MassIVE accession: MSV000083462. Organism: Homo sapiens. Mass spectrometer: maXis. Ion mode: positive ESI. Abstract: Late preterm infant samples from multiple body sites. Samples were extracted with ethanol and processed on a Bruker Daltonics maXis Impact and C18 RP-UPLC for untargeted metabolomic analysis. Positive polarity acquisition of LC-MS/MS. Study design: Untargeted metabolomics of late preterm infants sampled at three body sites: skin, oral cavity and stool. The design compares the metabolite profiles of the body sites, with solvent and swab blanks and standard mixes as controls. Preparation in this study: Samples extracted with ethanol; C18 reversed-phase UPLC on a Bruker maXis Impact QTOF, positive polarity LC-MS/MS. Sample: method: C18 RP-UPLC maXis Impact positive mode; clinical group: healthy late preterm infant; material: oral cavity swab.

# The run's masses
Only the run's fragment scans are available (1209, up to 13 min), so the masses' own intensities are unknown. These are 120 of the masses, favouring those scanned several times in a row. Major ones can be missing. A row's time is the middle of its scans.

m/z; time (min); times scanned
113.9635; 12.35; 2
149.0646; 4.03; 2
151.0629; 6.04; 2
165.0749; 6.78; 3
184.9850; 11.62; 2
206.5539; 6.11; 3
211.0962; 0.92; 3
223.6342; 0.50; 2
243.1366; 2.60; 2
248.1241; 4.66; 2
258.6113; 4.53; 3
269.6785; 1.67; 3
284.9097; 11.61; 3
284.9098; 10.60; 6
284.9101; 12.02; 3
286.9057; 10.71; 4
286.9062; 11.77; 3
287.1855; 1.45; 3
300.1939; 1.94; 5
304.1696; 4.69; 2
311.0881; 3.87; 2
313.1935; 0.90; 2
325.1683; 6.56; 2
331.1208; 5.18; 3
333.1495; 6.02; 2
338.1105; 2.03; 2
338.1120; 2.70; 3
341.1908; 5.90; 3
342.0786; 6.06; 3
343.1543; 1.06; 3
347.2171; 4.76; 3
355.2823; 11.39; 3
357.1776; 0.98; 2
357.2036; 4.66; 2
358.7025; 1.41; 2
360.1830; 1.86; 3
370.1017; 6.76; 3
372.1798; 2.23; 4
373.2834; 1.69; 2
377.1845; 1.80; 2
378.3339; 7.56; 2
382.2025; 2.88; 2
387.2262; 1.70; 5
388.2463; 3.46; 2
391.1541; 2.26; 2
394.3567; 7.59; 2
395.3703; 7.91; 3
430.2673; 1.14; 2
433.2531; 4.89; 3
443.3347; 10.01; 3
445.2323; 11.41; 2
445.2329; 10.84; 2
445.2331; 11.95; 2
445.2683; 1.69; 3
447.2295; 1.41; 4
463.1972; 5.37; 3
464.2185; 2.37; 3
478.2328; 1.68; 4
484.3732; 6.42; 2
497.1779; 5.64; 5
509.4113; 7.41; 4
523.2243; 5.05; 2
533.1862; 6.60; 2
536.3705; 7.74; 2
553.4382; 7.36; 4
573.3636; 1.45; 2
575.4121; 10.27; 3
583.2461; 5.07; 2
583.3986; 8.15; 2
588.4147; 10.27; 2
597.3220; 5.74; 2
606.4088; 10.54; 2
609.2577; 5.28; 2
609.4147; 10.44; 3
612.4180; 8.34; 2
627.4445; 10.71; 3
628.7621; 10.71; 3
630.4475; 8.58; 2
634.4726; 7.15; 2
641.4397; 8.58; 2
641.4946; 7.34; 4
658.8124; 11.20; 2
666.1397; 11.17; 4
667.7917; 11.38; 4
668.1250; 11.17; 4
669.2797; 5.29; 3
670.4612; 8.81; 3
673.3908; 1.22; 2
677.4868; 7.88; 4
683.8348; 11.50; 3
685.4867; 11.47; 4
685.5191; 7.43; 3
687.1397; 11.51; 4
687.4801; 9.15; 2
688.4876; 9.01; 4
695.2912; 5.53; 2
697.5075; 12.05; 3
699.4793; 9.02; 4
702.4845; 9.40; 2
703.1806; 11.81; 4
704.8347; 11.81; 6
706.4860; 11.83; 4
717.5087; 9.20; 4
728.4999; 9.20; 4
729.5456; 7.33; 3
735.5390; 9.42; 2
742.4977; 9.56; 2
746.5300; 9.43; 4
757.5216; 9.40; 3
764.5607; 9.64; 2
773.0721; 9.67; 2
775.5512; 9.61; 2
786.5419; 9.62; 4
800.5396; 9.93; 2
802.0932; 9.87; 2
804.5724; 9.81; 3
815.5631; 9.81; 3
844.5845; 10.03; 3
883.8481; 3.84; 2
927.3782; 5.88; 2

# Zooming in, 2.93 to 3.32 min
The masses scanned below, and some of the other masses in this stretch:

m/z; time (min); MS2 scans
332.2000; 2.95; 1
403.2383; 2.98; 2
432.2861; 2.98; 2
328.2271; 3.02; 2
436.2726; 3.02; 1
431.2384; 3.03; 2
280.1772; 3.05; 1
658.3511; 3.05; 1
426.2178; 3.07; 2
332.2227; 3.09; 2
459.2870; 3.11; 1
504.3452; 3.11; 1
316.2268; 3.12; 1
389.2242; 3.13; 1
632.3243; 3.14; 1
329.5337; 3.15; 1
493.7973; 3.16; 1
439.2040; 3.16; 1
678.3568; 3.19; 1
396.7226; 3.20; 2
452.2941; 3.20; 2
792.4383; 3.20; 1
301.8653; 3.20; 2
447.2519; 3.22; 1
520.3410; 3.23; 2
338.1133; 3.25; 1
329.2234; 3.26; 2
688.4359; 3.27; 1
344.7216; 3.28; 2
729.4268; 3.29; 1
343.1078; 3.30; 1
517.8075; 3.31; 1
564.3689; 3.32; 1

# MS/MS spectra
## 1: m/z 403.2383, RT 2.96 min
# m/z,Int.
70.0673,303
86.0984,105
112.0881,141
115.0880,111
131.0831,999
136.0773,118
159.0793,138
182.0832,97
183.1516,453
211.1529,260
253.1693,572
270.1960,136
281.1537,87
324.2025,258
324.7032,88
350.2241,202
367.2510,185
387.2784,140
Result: By mass alone: 115.0880 C5H11N2O+, 86.0984 C5H12N+.

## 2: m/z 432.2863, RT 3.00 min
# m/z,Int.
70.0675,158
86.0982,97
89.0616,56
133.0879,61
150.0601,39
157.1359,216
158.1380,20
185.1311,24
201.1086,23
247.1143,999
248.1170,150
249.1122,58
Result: The ion is C18H42NO10+. A better scan would help confirm this. Much of the strong signal is not assigned to this ion.

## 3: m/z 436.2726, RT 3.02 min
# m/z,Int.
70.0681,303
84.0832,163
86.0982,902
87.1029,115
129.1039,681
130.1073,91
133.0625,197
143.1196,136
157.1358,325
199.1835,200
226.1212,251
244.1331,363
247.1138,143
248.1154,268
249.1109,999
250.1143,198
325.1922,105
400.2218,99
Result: By mass alone: 157.1358 C8H17N2O+, 86.0982 C5H12N+. Possible markers: 86.0982 (leucine or isoleucine immonium). Formula candidates: C23H39N3O3P+, score 0.08.

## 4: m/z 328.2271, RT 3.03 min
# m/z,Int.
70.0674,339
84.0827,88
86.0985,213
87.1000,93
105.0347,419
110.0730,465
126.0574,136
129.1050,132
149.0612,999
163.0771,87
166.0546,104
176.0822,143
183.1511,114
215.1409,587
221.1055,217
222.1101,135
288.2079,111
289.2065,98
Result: C16H30N3O4+; most likely C16H29N3O4 as [M+H]+. No structure assigned. A better scan would help confirm this. (p = 0.81).
Peak assignments: 84.0827: C5H10N+; 86.0985: C5H12N+; 105.0347: C7H5O+; 149.0612: C9H9O2+; 163.0771: C10H11O2+; 176.0822: C9H10N3O+; 183.1511: C10H19N2O+ (loss of C6H11NO3); 215.1409: C10H19N2O3+ (loss of C6H11NO)
Candidates for C16H29N3O4 [M+H]+, with the chance of each: Ile-Pro-Val, CCC(C)C(N)C(=O)N1CCCC1C(=O)NC(C(=O)O)C(C)C (9%); Leu-Pro-Val, CC(C)CC(N)C(=O)N1CCCC1C(=O)NC(C(=O)O)C(C)C (3%); Diprotin B, CC(C)CC(NC(=O)C1CCCN1C(=O)C(N)C(C)C)C(=O)O (3%); not listed (85%)

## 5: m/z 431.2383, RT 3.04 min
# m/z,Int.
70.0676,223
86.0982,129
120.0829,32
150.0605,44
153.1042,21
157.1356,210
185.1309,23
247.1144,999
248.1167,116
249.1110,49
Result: C19H35N4O5S+; most likely C19H34N4O5S as [M+H]+. No structure assigned. A better scan would help confirm this. (p = 0.80).
Peak assignments: 86.0982: C5H12N+; 150.0605: C5H12NO2S+; 157.1356: C8H17N2O+; 247.1144: C10H19N2O3S+ (loss of C9H16N2O2); 249.1110: C14H17O4+
Candidates for C19H34N4O5S [M+H]+, with the chance of each: CCC(C)C(NC(=O)C(C)N)C(=O)N1CCCC1C(=O)NC(CCSC)C(=O)O (19%); CSCCC(NC(=O)C1CCCN1C(=O)C(CC(C)C)NC(=O)C(C)N)C(=O)O (12%); not listed (69%)

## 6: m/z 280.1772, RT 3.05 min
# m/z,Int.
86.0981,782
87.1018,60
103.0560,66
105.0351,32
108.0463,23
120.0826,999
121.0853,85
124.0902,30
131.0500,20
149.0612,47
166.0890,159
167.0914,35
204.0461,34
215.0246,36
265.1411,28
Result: By mass alone: 86.0981 C5H12N+. Possible markers: 86.0981 (leucine or isoleucine immonium). Formula candidates: C12H26NO6+, score 0.20.

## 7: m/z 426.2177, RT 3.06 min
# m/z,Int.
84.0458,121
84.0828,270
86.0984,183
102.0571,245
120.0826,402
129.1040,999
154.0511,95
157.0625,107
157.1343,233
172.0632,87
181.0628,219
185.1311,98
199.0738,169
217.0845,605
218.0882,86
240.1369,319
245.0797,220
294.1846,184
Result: By mass alone: 102.0571 C4H8NO2+, 86.0984 C5H12N+, 84.0828 C5H10N+, 84.0458 C4H6NO+. Possible markers: 86.0984 (leucine or isoleucine immonium), 84.0828 (lysine or pipecolate immonium).

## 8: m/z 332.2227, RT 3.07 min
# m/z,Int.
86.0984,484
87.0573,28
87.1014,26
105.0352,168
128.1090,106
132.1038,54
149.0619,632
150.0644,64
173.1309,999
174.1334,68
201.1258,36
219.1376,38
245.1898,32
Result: C15H30N3O5+; most likely C15H29N3O5 as [M+H]+. No structure assigned. A better scan would help confirm this. (p = 0.88).
Peak assignments: 86.0984: C5H12N+; 105.0352: C7H5O+; 128.1090: C7H14NO+; 132.1038: C6H14NO2+; 149.0619: C9H9O2+
Candidates for C15H29N3O5 [M+H]+, with the chance of each: Ser-Leu-Leu, CC(C)CC(NC(=O)C(CC(C)C)NC(=O)C(N)CO)C(=O)O (12%); Ser-Ile-Leu, CCC(C)C(NC(=O)C(N)CO)C(=O)NC(CC(C)C)C(=O)O (4%); Ser-Leu-Ile, CCC(C)C(NC(=O)C(CC(C)C)NC(=O)C(N)CO)C(=O)O (3%); Ser-Ile-Ile, CCC(C)C(NC(=O)C(NC(=O)C(N)CO)C(C)CC)C(=O)O (3%); not listed (78%)

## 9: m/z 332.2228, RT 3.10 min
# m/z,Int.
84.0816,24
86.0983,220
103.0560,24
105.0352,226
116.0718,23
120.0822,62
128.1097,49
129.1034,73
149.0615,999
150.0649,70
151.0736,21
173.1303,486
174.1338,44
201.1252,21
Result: Tentative composition C20H30NO3+. (p = 0.53).
Peak assignments: 86.0983: C5H12N+; 105.0352: C7H5O+; 120.0822: C8H10N+; 149.0615: C9H9O2+ (loss of C11H21NO)

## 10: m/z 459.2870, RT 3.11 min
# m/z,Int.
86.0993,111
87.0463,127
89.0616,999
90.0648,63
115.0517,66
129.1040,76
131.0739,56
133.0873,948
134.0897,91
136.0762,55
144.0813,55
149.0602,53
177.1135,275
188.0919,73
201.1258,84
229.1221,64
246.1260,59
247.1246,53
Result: [M+H]+ of C20H42O11, probably decaethylene glycol, OCCOCCOCCOCCOCCOCCOCCOCCOCCOCCO. (p = 0.82). Class: Organooxygen compounds.
Peak assignments: 89.0616: C4H9O2+ (*CCOCCO); 133.0873: C6H13O3+ (*CCOCCOCCO); 149.0602: C9H9O2+; 177.1135: C8H17O4+ (*CCOCCOCCOCCO); 201.1258: C14H17O+; 229.1221: C15H17O2+
Candidates for C20H42O11 [M+H]+, with the chance of each: decaethylene glycol, OCCOCCOCCOCCOCCOCCOCCOCCOCCOCCO (82%); not listed (18%)

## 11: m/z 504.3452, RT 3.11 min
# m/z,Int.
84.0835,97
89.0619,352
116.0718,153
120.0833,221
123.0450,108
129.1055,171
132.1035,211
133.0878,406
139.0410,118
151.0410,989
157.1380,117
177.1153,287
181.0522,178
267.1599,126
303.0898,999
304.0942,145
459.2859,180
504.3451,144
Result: Losses from the precursor: C2H7N to 459.2859. By mass alone: 116.0718 C5H10NO2+.

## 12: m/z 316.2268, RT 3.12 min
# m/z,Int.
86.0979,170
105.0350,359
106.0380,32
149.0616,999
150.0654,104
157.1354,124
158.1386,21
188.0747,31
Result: C15H30N3O4+; most likely C15H29N3O4 as [M+H]+. No structure assigned. A better scan would help confirm this. (p = 0.85).
Peak assignments: 86.0979: C5H12N+; 105.0350: C7H5O+; 149.0616: C9H9O2+; 157.1354: C8H17N2O+ (loss of C7H13NO3)
Candidates for C15H29N3O4 [M+H]+, with the chance of each: Ala-Leu-Leu, CC(C)CC(NC(=O)C(CC(C)C)NC(=O)C(C)N)C(=O)O (10%); Ala-Leu-Ile, CCC(C)C(NC(=O)C(CC(C)C)NC(=O)C(C)N)C(=O)O (4%); Ala-Ile-Ile, CCC(C)C(NC(=O)C(NC(=O)C(C)N)C(C)CC)C(=O)O (3%); Ala-Ile-Leu, CCC(C)C(NC(=O)C(C)N)C(=O)NC(CC(C)C)C(=O)O (3%); not listed (80%)

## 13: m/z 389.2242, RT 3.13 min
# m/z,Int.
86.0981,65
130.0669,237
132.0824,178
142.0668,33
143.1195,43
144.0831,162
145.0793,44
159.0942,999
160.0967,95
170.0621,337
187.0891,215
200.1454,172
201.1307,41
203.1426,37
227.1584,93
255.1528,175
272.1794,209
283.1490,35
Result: The ion is C20H29N4O4+. (p = 1.00).
Peak assignments: 86.0981: C5H12N+; 130.0669: C9H8N+; 132.0824: C9H10N+; 143.1195: C7H15N2O+; 170.0621: C11H8NO+; 187.0891: C11H11N2O+; 200.1454: C14H18N+ (loss of C6H11N3O4); 255.1528: C16H19N2O+ (loss of C4H10N2O3); 272.1794: C16H22N3O+ (loss of C4H7NO3)

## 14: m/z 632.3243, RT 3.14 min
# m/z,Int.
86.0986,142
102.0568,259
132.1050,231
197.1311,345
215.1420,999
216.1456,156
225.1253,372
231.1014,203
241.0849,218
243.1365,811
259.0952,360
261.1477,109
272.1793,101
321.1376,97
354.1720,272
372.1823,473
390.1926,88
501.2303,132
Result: By mass alone: 102.0568 C4H8NO2+.

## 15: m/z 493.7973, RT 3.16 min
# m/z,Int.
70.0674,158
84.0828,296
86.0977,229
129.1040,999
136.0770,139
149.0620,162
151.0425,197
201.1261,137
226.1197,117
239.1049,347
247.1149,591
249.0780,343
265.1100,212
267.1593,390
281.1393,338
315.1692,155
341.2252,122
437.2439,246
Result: By mass alone: 86.0977 C5H12N+, 84.0828 C5H10N+. Possible markers: 86.0977 (leucine or isoleucine immonium), 84.0828 (lysine or pipecolate immonium).

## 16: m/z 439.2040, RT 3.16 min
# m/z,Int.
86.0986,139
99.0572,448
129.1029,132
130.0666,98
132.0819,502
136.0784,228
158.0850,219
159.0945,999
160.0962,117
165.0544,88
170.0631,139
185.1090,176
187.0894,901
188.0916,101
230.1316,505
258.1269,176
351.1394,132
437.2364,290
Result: The ion is C23H27N4O5+.

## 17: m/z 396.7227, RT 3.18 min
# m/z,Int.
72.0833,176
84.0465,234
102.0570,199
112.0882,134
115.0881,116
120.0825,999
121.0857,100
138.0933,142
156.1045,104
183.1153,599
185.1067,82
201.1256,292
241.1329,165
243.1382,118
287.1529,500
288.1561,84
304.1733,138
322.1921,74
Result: By mass alone: 138.0933 C8H12NO+, 115.0881 C5H11N2O+, 102.0570 C4H8NO2+.

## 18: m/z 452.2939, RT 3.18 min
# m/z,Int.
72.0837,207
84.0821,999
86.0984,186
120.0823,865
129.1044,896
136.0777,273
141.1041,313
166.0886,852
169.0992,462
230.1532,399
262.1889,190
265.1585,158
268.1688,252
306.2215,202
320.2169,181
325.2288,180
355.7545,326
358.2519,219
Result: By mass alone: 129.1044 C6H13N2O+, 86.0984 C5H12N+, 84.0821 C5H10N+. Possible markers: 86.0984 (leucine or isoleucine immonium), 84.0821 (lysine or pipecolate immonium). Formula candidates: C24H42N3O3S+, score 0.09.

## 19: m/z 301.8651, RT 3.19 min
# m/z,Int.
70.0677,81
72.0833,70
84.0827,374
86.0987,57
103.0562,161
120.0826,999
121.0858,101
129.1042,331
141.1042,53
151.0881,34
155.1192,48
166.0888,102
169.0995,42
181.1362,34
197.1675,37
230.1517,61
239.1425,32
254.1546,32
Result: By mass alone: 84.0827 C5H10N+. Possible markers: 84.0827 (lysine or pipecolate immonium).

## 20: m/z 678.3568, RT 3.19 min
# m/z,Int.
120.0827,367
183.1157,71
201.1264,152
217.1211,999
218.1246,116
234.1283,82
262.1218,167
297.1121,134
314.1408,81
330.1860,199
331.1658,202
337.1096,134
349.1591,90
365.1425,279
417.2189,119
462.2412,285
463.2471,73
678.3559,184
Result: Formula candidates: C39H53NO7P+, score 0.30.

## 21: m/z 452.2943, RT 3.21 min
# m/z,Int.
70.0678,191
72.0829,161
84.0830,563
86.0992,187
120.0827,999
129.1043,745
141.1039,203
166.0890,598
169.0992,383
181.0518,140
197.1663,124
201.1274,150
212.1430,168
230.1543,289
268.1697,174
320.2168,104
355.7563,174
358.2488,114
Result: By mass alone: 129.1043 C6H13N2O+, 72.0829 C4H10N+.

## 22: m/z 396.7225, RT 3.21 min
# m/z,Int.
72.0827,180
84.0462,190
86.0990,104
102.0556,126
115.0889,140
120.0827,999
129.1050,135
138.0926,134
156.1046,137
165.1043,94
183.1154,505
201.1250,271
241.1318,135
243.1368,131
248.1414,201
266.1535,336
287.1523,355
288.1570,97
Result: By mass alone: 102.0556 C4H8NO2+, 84.0462 C4H6NO+, 72.0827 C4H10N+. Possible markers: 84.0462 (glutamate or glutamine fragment).

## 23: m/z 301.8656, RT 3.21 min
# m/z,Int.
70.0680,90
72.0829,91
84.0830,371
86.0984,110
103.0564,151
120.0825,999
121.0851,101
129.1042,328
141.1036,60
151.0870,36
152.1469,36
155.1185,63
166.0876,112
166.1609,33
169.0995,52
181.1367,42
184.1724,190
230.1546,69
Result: By mass alone: 86.0984 C5H12N+.

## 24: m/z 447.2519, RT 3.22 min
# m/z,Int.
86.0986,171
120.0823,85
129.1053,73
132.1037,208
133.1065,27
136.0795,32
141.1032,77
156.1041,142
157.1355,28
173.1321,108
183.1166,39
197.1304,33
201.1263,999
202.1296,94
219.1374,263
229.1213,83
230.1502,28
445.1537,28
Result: By mass alone: 156.1041 C8H14NO2+, 86.0986 C5H12N+. Possible markers: 86.0986 (leucine or isoleucine immonium).

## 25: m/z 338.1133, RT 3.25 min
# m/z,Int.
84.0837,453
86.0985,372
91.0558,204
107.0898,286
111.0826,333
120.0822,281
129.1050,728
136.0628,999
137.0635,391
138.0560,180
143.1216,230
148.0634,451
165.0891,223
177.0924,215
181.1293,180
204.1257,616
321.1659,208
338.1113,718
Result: By mass alone: 111.0826 C7H11O+, 86.0985 C5H12N+. Possible markers: 86.0985 (leucine or isoleucine immonium).

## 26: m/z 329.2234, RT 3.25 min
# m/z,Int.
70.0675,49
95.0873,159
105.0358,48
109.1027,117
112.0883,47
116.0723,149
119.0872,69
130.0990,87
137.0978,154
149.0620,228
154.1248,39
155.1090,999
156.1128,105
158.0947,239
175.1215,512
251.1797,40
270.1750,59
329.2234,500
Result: C15H29N4O4+; most likely C15H28N4O4 as [M+H]+. No structure assigned.

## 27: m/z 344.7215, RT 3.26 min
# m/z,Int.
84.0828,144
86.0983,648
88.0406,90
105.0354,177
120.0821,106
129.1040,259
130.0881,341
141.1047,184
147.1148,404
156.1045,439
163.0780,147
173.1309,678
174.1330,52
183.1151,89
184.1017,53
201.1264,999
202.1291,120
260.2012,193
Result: By mass alone: 88.0406 C3H6NO2+, 86.0983 C5H12N+, 84.0828 C5H10N+. Possible markers: 86.0983 (leucine or isoleucine immonium).

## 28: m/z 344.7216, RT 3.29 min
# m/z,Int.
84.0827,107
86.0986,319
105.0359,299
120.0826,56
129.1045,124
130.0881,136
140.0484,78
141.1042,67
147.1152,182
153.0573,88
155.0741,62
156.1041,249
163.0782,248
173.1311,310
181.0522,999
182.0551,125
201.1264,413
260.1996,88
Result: By mass alone: 141.1042 C7H13N2O+, 129.1045 C6H13N2O+, 84.0827 C5H10N+.

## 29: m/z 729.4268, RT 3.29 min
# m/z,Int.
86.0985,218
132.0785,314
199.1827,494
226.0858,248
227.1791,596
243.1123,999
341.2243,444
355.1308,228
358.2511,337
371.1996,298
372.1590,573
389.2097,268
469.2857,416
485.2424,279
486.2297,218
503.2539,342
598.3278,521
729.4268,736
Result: By mass alone: 86.0985 C5H12N+. Possible markers: 86.0985 (leucine or isoleucine immonium). Formula candidates: C35H61N4O12+, score 0.16.

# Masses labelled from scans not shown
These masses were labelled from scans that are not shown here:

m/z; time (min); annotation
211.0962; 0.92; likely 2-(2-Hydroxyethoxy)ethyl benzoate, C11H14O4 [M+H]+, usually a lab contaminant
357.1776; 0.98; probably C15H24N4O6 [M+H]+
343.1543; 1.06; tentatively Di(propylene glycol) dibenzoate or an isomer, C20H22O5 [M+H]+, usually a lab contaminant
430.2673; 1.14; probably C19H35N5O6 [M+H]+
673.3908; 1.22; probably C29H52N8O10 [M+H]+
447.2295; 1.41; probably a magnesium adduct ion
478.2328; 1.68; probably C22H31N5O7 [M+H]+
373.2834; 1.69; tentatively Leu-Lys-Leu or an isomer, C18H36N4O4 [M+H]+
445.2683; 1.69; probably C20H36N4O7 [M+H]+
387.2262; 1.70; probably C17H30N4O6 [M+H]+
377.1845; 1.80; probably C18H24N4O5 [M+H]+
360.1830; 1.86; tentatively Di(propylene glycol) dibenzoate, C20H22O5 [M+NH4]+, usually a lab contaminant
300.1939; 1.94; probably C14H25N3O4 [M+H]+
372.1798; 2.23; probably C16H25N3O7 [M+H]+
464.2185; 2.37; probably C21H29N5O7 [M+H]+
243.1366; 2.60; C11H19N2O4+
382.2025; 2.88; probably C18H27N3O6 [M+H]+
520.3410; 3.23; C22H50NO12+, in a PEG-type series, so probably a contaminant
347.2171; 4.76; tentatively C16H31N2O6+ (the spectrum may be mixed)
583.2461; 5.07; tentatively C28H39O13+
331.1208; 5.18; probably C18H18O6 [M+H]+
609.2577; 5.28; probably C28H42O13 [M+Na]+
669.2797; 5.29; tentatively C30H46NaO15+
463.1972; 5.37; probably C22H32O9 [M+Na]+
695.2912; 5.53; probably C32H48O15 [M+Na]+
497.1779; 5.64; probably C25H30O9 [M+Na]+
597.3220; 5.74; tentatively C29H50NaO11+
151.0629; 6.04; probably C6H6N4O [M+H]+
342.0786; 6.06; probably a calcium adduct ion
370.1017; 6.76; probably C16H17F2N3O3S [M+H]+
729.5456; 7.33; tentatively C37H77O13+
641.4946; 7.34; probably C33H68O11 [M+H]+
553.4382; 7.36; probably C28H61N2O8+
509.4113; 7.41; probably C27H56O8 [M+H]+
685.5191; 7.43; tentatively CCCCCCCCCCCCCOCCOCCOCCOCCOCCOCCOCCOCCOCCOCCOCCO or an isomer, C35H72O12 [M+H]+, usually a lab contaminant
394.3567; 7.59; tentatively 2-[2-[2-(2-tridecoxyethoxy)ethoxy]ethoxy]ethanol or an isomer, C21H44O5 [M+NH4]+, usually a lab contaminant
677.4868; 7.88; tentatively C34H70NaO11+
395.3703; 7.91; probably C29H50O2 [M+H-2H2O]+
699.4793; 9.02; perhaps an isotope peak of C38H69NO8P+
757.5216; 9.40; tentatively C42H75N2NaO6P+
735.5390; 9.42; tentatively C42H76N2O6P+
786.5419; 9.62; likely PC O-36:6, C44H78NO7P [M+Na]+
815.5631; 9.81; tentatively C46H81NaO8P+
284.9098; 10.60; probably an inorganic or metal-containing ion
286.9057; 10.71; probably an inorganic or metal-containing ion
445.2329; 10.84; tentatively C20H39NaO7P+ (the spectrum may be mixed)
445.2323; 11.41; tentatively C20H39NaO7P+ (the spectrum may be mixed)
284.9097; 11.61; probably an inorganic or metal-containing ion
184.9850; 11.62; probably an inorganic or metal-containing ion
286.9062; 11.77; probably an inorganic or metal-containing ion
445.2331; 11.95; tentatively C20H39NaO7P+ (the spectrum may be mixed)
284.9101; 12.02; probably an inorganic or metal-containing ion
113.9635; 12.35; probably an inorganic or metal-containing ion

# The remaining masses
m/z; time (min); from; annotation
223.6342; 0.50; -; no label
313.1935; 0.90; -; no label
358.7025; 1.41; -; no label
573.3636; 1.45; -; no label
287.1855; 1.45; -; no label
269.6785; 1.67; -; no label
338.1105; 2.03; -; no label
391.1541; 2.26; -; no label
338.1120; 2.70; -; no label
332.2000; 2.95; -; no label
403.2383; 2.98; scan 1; no label
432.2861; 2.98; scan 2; probably C18H42NO10+ (the spectrum may be mixed)
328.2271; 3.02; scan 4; probably C16H29N3O4 [M+H]+
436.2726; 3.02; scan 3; no label
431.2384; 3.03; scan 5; probably C19H34N4O5S [M+H]+
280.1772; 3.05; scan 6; no label
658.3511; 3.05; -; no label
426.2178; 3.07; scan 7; no label
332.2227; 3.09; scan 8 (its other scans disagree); probably C15H29N3O5 [M+H]+
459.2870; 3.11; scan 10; likely decaethylene glycol, C20H42O11 [M+H]+, usually a lab contaminant
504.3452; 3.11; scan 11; no label
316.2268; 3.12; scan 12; probably C15H29N3O4 [M+H]+
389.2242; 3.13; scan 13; C20H29N4O4+
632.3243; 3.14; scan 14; no label
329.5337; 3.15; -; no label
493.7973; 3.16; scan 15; no label
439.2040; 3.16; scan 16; probably C23H27N4O5+
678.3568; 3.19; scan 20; no label
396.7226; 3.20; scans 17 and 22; no label
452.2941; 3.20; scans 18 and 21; no label
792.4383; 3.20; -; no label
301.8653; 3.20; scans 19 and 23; no label
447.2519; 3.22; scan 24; no label
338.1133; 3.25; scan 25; no label
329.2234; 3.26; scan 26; probably C15H28N4O4 [M+H]+
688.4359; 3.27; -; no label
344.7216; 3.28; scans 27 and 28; no label
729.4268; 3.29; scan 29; no label
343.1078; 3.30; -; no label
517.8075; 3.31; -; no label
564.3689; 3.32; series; likely a PEG-type polymer or detergent, in a series 44.026 Da apart in neutral mass
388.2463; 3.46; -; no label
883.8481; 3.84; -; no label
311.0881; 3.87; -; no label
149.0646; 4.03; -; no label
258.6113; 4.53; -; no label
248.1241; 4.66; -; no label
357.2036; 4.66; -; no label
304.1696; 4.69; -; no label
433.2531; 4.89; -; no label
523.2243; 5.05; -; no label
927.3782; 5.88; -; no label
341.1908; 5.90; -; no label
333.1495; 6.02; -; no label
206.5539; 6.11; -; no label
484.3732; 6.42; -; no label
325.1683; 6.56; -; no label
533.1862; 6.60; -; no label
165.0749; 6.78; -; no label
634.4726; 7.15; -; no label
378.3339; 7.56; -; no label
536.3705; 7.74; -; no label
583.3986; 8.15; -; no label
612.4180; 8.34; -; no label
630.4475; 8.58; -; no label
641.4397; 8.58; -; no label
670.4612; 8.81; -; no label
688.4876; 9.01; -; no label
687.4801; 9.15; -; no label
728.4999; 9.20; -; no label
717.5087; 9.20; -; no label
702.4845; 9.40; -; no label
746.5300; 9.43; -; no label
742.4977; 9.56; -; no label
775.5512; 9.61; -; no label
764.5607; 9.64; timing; probably [M+H]+ of the molecule that gives 786.5419 (likely PC O-36:6)
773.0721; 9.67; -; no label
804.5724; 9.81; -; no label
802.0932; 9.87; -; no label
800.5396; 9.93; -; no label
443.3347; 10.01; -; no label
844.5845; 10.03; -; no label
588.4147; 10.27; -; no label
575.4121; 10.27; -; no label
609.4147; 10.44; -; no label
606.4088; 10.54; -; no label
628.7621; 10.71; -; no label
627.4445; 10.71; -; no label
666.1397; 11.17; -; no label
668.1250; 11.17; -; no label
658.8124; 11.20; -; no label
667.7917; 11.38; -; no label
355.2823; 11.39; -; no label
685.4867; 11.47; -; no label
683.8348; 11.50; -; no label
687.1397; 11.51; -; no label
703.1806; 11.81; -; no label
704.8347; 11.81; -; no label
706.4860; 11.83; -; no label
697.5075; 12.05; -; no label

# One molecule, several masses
- At 9.62 min, 2 masses probably come from one molecule, likely PC O-36:6 (C44H78NO7P): 786.5419 [M+Na]+ and 764.5607 [M+H]+.